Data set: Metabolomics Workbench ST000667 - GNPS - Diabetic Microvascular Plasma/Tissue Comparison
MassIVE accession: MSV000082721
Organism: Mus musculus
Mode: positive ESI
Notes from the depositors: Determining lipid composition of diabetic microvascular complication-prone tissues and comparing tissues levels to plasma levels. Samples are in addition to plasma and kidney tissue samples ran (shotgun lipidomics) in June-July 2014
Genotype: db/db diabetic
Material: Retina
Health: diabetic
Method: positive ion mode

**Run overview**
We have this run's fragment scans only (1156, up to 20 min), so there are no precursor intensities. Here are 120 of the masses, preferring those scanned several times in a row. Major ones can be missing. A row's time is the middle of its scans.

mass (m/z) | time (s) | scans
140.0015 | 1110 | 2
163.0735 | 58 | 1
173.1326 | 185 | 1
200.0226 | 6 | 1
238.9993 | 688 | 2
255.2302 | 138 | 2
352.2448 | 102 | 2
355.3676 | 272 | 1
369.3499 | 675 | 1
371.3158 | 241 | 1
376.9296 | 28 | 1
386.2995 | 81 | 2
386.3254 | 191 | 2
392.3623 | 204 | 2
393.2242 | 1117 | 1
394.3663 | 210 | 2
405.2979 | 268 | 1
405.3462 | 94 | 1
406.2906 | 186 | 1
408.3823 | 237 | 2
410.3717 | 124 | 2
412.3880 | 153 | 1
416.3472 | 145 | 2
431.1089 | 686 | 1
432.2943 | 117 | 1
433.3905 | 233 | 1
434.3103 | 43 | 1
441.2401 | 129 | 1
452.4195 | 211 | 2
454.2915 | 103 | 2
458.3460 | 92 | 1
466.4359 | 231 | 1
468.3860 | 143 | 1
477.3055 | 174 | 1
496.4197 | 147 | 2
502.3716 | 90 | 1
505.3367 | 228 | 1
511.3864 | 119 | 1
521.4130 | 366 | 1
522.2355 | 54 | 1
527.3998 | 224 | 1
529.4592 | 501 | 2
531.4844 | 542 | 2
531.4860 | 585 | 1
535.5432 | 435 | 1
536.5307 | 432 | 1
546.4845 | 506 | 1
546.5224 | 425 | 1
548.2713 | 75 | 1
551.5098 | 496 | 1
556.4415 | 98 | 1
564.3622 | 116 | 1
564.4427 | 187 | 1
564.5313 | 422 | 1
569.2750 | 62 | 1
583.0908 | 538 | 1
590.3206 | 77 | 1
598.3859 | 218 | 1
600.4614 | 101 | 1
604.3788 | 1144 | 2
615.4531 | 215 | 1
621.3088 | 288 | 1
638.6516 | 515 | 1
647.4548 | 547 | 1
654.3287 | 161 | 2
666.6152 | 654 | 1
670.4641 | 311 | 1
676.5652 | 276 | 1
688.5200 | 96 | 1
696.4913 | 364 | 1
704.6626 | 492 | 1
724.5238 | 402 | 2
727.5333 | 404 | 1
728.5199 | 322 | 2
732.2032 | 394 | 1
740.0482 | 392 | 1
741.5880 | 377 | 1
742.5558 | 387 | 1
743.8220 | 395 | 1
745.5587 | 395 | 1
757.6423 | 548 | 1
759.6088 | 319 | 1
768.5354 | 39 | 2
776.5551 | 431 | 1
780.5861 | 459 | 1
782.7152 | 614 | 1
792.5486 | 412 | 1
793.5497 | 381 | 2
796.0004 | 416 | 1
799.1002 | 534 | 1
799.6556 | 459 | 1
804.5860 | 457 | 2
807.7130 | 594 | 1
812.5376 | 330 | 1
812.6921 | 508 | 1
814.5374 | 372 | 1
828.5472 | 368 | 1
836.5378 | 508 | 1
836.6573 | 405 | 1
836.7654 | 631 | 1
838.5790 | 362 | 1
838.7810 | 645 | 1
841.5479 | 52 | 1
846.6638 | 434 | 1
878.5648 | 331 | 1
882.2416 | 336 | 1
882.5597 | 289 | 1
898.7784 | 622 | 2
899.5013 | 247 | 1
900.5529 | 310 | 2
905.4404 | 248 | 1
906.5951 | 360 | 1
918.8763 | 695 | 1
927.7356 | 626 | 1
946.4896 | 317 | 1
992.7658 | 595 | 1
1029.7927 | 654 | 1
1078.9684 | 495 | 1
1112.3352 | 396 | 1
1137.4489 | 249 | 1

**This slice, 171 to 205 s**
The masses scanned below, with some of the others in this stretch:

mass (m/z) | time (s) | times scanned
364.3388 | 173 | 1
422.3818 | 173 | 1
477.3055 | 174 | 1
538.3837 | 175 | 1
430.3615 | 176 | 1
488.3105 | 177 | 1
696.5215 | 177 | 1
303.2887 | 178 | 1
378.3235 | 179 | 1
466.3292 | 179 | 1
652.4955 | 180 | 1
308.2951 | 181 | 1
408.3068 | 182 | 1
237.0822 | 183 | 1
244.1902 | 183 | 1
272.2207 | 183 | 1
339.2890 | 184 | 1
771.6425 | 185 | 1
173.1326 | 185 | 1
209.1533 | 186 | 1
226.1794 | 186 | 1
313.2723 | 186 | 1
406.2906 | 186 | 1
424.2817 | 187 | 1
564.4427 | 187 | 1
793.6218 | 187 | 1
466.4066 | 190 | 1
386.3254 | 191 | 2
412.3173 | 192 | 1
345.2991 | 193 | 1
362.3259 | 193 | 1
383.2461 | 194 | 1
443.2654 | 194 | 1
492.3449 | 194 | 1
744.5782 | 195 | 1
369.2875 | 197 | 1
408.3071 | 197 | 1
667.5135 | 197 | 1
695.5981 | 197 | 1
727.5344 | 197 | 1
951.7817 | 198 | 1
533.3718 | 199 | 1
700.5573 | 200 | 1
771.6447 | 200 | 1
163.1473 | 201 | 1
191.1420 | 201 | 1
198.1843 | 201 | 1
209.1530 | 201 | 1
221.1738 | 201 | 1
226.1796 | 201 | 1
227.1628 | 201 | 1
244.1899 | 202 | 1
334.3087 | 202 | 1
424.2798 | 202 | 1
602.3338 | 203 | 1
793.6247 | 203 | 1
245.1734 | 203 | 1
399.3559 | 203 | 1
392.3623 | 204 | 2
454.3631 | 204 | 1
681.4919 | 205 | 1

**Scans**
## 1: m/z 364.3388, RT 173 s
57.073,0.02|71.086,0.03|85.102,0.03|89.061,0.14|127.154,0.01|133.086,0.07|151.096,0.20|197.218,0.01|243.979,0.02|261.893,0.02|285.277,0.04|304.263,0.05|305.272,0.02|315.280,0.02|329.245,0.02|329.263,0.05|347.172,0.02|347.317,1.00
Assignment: [M+NH4]+ of C20H42O4; a weak lead is 2-[2-(2-tetradecoxyethoxy)ethoxy]ethanol, CCCCCCCCCCCCCCOCCOCCOCCO or something close to it. Estimated probability 0.67.
Peak assignments: 151.096 C6H15O4+; 347.317 C20H43O4+ (loss of NH3)

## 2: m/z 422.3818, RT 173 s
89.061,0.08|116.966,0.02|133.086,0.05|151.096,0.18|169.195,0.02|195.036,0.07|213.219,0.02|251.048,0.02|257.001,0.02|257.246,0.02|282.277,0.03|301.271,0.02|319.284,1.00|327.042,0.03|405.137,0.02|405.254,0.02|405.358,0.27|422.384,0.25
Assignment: C23H52NO5+; most likely C23H48O5 as [M+NH4]+. No structure assigned. Estimated probability 0.96.
Peak assignments: 151.096 C6H15O4+; 319.284 C18H39O4+ (loss of C5H13NO); 405.358 C23H49O5+ (loss of NH3); 422.384 precursor

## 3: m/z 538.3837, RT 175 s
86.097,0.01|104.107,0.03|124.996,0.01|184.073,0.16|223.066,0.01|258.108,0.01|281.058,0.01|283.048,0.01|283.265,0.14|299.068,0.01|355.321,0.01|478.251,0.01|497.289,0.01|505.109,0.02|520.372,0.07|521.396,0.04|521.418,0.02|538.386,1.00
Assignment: [M+H]+ of LPC 19:0, C27H56NO7P (rule-based lipid annotation).
Peak assignments: 86.097 C5H12N+; 104.107 C5H14NO+; 184.073 C5H15NO4P+; 258.108 C8H21NO6P+; 283.265 C18H35O2+; 355.321 C22H43O3+ (loss of C5H14NO4P); 538.386 precursor

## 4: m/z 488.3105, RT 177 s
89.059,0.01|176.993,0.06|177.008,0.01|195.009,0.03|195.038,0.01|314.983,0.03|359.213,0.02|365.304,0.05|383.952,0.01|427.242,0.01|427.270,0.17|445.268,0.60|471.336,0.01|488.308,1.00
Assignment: Tentatively the lipid LPE O-18:1 (C23H48NO6P, [M+Na]+). Estimated probability 0.68.
Peak assignments: 176.993 C3H7NaO5P+; 365.304 C21H42NaO3+ (loss of C2H6NO3P); 445.268 C21H43NaO6P+ (loss of C2H5N); 488.308 precursor

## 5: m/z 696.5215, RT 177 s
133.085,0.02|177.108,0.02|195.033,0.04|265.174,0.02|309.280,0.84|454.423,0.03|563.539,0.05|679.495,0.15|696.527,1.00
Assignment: [M+NH4]+ of C36H70O11; a weak lead is CCCCCCCCC=CCCCCCCCC(=O)OCCOCCOCCOCCOCCOCCOCCOCCOCCO or something close to it. Estimated probability 0.58. Class: Fatty Acyls.
Peak assignments: 309.280 C20H37O2+; 679.495 C36H71O11+ (loss of NH3); 696.527 precursor

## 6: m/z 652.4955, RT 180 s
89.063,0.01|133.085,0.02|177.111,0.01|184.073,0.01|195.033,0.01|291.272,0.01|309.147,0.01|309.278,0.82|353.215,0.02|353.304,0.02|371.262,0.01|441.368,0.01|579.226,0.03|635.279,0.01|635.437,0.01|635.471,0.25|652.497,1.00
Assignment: C34H70NO10+; most likely C34H66O10 as [M+NH4]+. No structure assigned. Estimated probability 0.99.
Peak assignments: 309.278 C20H37O2+; 635.471 C34H67O10+ (loss of NH3); 652.497 precursor
Possible structures for C34H66O10 [M+NH4]+ (probability): 46% CCCCCCCCC=CCCCCCCCC(=O)OCCOCCOCCOCCOCCOCCOCCOCCO; 54% none of these

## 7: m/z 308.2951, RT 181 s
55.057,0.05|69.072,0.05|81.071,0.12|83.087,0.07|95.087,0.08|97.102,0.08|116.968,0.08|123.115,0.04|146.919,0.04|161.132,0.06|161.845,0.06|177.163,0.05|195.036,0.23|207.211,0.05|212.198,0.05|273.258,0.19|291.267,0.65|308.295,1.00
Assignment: Best ion formula, uncertain: C20H38NO+. This scan alone may not settle the call. Estimated probability 0.59.
Peak assignments: 97.102 C7H13+; 161.132 C12H17+; 177.163 C13H21+ (loss of C7H17NO); 207.211 C15H27+ (loss of C5H11NO); 273.258 C20H33+ (loss of H2O + NH3); 291.267 C20H35O+ (loss of NH3); 308.295 precursor

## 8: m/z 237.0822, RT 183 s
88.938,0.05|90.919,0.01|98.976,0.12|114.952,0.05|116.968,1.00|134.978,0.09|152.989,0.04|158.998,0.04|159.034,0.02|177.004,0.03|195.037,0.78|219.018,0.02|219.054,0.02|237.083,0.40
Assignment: Likely inorganic or metal-containing ion. Estimated probability 0.93.

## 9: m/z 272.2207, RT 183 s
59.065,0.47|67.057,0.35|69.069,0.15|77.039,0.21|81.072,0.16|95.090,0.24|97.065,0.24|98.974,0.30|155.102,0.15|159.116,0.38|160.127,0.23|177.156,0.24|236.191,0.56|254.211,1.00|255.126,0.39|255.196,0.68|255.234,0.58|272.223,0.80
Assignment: C15H30NO3+; most likely C15H29NO3 as [M+H]+. No structure assigned.

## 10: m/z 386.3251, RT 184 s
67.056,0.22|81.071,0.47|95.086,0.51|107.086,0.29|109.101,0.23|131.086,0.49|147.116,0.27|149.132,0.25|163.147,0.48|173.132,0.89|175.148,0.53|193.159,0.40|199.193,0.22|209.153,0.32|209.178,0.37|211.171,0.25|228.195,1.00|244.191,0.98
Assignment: Candidate ion formulas, none certain: C22H44NO4+, score 0.87. Assuming C22H44NO4+: assigned ions: 244.191 C13H26NO3+, 228.195 C13H26NO2+, 211.171 C13H23O2+, 209.153 C13H21O2+, 193.159 C13H21O+, 175.148 C13H19+, 173.132 C13H17+, 163.147 C12H19+, 149.132 C11H17+, 147.116 C11H15+, 131.086 C10H11+, 109.101 C8H13+, 107.086 C8H11+, 95.086 C7H11+, 81.071 C6H9+.

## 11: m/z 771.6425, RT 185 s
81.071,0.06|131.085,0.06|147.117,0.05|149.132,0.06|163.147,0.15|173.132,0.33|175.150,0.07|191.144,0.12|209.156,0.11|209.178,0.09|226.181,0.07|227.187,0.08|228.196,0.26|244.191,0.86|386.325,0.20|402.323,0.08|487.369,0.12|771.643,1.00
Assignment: By mass alone: 173.132 C13H17+, 149.132 C11H17+, 147.117 C11H15+, 131.085 C10H11+.

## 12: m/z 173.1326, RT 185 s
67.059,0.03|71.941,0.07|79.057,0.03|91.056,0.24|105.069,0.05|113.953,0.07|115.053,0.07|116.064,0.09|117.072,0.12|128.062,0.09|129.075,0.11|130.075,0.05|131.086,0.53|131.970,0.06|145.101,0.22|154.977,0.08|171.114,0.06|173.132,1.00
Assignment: Best ion formula, uncertain: C13H17+. This scan alone may not settle the call.

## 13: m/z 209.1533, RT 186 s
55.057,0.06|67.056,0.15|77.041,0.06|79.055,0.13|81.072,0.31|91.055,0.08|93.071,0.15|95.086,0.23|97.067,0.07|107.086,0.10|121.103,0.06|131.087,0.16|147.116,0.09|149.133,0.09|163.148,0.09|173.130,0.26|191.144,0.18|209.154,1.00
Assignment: The ion is C13H21O2+. This scan alone may not settle the call.

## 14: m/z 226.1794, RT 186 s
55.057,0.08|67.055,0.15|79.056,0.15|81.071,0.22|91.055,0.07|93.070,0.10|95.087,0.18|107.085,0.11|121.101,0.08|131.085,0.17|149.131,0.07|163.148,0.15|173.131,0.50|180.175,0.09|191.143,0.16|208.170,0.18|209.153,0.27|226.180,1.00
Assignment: The ion is C13H24NO2+. Estimated probability 1.00.
Peak assignments: 67.055 C5H7+ (loss of C8H17NO2); 91.055 C7H7+; 93.070 C7H9+ (loss of C6H15NO2); 107.085 C8H11+ (loss of C5H13NO2); 121.101 C9H13+ (loss of C4H11NO2); 131.085 C10H11+; 163.148 C12H19+ (loss of CH5NO2); 180.175 C12H22N+ (loss of CH2O2); 191.143 C13H19O+ (loss of H2O + NH3); 208.170 C13H22NO+ (loss of H2O); 209.153 C13H21O2+ (loss of NH3); 226.180 precursor

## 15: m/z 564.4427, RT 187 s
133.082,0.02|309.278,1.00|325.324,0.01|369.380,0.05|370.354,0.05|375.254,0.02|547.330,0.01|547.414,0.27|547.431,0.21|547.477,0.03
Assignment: [M+NH4]+ of C30H58O8; a weak lead is CCCCCCCCC=CCCCCCCCC(=O)OCCOCCOCCOCCOCCOCCO or something close to it. Estimated probability 0.69. Class: Fatty Acyls. This scan alone may not settle the call.
Peak assignments: 309.278 C20H37O2+

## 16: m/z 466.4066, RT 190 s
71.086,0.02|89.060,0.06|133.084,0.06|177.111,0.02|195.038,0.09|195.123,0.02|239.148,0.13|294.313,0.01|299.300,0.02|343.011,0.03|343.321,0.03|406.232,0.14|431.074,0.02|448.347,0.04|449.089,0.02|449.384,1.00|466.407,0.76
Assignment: C25H56NO6+; most likely C25H52O6 as [M+NH4]+. No structure assigned. This scan alone may not settle the call. Estimated probability 0.83.
Peak assignments: 239.148 C10H23O6+; 449.384 C25H53O6+ (loss of NH3); 466.407 precursor
Possible structures for C25H52O6 [M+NH4]+ (probability): 36% CCCCCCCCCCCCCCCOCCOCCOCCOCCOCCO; 4% CC(C)CCCC(C)CCCC(C)CCOCCOCCOCCOCCOCCO; 60% none of these

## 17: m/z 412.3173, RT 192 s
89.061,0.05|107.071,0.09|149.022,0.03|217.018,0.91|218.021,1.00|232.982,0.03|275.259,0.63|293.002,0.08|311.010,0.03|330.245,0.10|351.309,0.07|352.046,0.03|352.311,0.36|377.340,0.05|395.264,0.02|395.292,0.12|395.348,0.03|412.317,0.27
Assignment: Neutral losses: NH3 to 395.292. By mass alone: 107.071 C4H11O3+.

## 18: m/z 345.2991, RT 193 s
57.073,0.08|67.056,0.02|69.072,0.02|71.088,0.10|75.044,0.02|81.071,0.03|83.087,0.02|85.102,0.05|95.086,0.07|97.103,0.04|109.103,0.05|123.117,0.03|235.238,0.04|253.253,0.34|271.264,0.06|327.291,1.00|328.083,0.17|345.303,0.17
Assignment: Tentatively the lipid MG 17:0 (C20H40O4, [M+H]+). Estimated probability 0.62.
Peak assignments: 85.102 C6H13+; 95.086 C7H11+; 253.253 C17H33O+ (loss of C3H8O3); 271.264 C17H35O2+ (loss of C3H6O2); 327.291 C20H39O3+ (loss of H2O); 345.303 precursor

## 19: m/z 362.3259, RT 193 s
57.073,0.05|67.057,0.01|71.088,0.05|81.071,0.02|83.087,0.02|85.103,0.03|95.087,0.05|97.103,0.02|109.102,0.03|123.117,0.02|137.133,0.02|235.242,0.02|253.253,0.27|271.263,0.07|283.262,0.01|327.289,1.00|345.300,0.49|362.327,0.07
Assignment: Comes out with scan 18, and the two masses fit one molecule, C20H40O4, as [M+H]+ there and [M+NH4]+ here. Probably MG 17:0, C20H40O4, as [M+NH4]+. Estimated probability 0.83.
Peak assignments: 253.253 C17H33O+; 271.263 C17H35O2+ (loss of C3H9NO2); 327.289 C20H39O3+ (loss of H2O + NH3); 345.300 C20H41O4+ (loss of NH3); 362.327 precursor

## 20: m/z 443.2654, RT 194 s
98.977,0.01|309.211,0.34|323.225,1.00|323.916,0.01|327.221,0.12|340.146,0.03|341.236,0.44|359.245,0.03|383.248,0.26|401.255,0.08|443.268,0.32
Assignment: Neutral losses: C2H4O2 to 383.248. Candidate ion formulas, none certain: C20H45O6P2+, score 0.19.

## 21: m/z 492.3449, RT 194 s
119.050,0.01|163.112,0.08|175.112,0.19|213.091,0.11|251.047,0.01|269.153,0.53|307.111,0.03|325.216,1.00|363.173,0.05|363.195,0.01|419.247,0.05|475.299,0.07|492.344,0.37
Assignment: C32H46NO3+; most likely C32H42O3 as [M+NH4]+. No structure assigned. Estimated probability 0.86.
Peak assignments: 163.112 C11H15O+; 175.112 C12H15O+; 213.091 C14H13O2+; 269.153 C18H21O2+; 325.216 C22H29O2+ (loss of C10H17NO); 492.344 precursor
Possible structures for C32H42O3 [M+NH4]+ (probability): 7% 1-[1,1-bis(4-butoxyphenyl)ethyl]-4-butoxybenzene, CCCCOc1ccc(C(C)(c2ccc(OCCCC)cc2)c2ccc(OCCCC)cc2)cc1; 5% CC(C)(C)c1ccc(O)c(Cc2cc(C(C)(C)C)cc(Cc3cc(C(C)(C)C)ccc3O)c2O)c1; 88% none of these

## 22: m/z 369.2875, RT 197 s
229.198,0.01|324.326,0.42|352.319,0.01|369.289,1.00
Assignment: Best ion formula, uncertain: C20H43NaO2P+. This ion alone may not settle the call.

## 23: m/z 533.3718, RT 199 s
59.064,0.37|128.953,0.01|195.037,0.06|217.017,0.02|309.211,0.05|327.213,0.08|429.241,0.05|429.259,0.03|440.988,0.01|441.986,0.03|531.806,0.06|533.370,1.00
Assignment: The ion is C34H49N2O3+. This ion alone may not settle the call.

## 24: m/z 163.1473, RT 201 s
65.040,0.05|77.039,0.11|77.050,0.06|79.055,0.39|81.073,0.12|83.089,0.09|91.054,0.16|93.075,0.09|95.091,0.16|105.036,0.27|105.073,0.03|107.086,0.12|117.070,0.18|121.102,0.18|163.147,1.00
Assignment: The ion is C12H19+. Estimated probability 0.96.
Peak assignments: 65.040 C5H5+ (loss of C7H14); 77.039 C6H5+ (loss of C6H14); 79.055 C6H7+ (loss of C6H12); 91.054 C7H7+ (loss of C5H12); 107.086 C8H11+ (loss of C4H8); 121.102 C9H13+ (loss of C3H6); 163.147 precursor

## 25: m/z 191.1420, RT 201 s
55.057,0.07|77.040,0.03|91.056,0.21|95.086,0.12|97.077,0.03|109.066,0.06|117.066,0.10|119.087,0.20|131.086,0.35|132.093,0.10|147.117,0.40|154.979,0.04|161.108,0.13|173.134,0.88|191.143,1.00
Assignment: The ion is C13H19O+. Estimated probability 0.99.
Peak assignments: 95.086 C7H11+ (loss of C6H8O); 119.087 C9H11+ (loss of C4H8O); 131.086 C10H11+ (loss of C3H8O); 132.093 C10H12+•; 147.117 C11H15+ (loss of C2H4O); 173.134 C13H17+ (loss of H2O); 191.143 precursor

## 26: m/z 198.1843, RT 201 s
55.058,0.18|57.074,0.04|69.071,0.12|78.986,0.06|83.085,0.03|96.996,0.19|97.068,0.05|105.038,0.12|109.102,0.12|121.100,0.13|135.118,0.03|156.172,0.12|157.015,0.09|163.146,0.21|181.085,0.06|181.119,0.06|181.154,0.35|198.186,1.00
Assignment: Best ion formula, uncertain: C12H24NO+.

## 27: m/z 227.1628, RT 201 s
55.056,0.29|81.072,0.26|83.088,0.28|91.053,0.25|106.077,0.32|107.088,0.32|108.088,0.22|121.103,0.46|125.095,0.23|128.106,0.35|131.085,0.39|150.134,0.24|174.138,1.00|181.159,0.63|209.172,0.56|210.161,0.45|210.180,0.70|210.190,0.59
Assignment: Best ion formula, uncertain: C13H23O3+. Some main peaks are unassigned, so the spectrum may be mixed.

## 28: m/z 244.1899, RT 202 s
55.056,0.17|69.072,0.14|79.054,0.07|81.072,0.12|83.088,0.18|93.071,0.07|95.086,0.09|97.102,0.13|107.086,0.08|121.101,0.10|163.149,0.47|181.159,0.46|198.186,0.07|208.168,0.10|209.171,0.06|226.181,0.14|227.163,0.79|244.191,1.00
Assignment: Level 3: related to the [M+H]+ ion of Brassylic acid, O=C(O)CCCCCCCCCCCC(=O)O, with +HN -O (-0.9840 Da). Formula C13H25NO3, [M+H]+. The formula is firmer than the structure.
Peak assignments: 79.054 C6H7+; 95.086 C7H11+ (loss of C6H15NO3); 97.102 C7H13+ (loss of C6H13NO3); 107.086 C8H11+; 121.101 C9H13+; 163.149 C12H19+; 181.159 C12H21O+ (loss of CH5NO2); 198.186 C12H24NO+ (loss of CH2O2); 226.181 C13H24NO2+ (loss of H2O); 227.163 C13H23O3+ (loss of NH3); 244.191 precursor

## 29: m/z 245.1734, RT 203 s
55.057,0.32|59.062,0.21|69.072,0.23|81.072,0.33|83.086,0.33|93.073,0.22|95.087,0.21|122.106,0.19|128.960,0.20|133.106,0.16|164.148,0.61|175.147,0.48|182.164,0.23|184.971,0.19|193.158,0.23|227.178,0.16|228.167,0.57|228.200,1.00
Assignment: Best ion formula, uncertain: C13H25O4+. Some main peaks are unassigned, so the spectrum may be mixed.

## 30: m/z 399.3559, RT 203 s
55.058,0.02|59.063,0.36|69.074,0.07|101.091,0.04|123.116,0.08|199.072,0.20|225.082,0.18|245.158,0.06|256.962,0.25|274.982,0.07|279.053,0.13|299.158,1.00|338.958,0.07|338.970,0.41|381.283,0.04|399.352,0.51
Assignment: Best ion formula, uncertain: C23H47N2O3+. The call may need more than this one scan.

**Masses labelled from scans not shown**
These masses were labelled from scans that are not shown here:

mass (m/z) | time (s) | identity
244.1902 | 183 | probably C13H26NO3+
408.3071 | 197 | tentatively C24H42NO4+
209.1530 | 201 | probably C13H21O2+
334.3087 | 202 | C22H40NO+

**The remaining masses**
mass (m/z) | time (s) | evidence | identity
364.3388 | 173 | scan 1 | tentatively 2-[2-(2-tetradecoxyethoxy)ethoxy]ethanol or an isomer, C20H42O4 [M+NH4]+, usually a lab contaminant
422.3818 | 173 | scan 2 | probably C23H48O5 [M+NH4]+
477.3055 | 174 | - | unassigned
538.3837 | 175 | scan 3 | LPC 19:0, C27H56NO7P [M+H]+
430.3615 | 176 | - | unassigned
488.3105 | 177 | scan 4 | tentatively LPE O-18:1, C23H48NO6P [M+Na]+
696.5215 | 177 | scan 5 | tentatively CCCCCCCCC=CCCCCCCCC(=O)OCCOCCOCCOCCOCCOCCOCCOCCOCCO or an isomer, C36H70O11 [M+NH4]+, usually a lab contaminant
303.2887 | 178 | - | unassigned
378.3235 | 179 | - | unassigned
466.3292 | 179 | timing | probably [M+H]+ of the molecule that gives 488.3105 (tentatively LPE O-18:1)
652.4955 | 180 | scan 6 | probably C34H66O10 [M+NH4]+
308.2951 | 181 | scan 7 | tentatively C20H38NO+
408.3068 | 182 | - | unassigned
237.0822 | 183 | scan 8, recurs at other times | probably an inorganic or metal-containing ion (perhaps background, or a peak's tail)
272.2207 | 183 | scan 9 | probably C15H29NO3 [M+H]+
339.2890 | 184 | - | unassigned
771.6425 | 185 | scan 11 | unassigned
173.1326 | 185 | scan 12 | tentatively C13H17+
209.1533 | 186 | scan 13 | probably C13H21O2+
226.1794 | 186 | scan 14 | C13H24NO2+
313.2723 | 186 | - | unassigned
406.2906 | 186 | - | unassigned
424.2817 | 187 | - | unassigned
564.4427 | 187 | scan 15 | tentatively CCCCCCCCC=CCCCCCCCC(=O)OCCOCCOCCOCCOCCOCCO or an isomer, C30H58O8 [M+NH4]+, usually a lab contaminant
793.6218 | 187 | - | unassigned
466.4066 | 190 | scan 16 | probably C25H52O6 [M+NH4]+
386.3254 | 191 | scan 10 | unassigned
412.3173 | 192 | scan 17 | unassigned
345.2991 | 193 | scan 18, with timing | probably [M+H]+ of the molecule that gives 362.3259 (likely MG 17:0)
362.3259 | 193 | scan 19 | likely MG 17:0, C20H40O4 [M+NH4]+
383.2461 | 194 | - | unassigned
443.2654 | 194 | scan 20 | unassigned
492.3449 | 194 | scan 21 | probably C32H42O3 [M+NH4]+
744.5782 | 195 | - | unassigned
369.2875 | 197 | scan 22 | tentatively C20H43NaO2P+
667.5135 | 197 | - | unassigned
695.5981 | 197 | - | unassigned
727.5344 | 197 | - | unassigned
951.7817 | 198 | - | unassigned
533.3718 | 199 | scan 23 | probably C34H49N2O3+
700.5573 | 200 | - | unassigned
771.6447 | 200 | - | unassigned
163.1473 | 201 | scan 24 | C12H19+
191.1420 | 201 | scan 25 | C13H19O+
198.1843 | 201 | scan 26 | tentatively C12H24NO+
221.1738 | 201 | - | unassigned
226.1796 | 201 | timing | probably [M+H-H2O]+ of the molecule that gives 244.1899 (C13H25NO3)
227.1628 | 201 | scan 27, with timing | probably [M+H-NH3]+ of the molecule that gives 244.1899 (C13H25NO3)
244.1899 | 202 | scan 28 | probably C13H25NO3 [M+H]+
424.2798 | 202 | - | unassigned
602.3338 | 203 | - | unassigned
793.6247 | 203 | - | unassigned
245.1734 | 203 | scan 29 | tentatively C13H25O4+ (the spectrum may be mixed)
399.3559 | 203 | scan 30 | tentatively C23H47N2O3+
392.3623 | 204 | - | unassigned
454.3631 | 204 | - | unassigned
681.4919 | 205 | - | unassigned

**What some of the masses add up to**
- At 177 s, 2 masses probably come from one molecule, tentatively LPE O-18:1 (C23H48NO6P): 488.3105 [M+Na]+ and 466.3292 [M+H]+.
- At 193 s, 2 masses probably come from one molecule, likely MG 17:0 (C20H40O4): 362.3259 [M+NH4]+ and 345.2991 [M+H]+.
- At 202 s, 3 masses probably come from one molecule, C13H25NO3: 244.1899 [M+H]+, 226.1796 [M+H-H2O]+ and 227.1628 [M+H-NH3]+.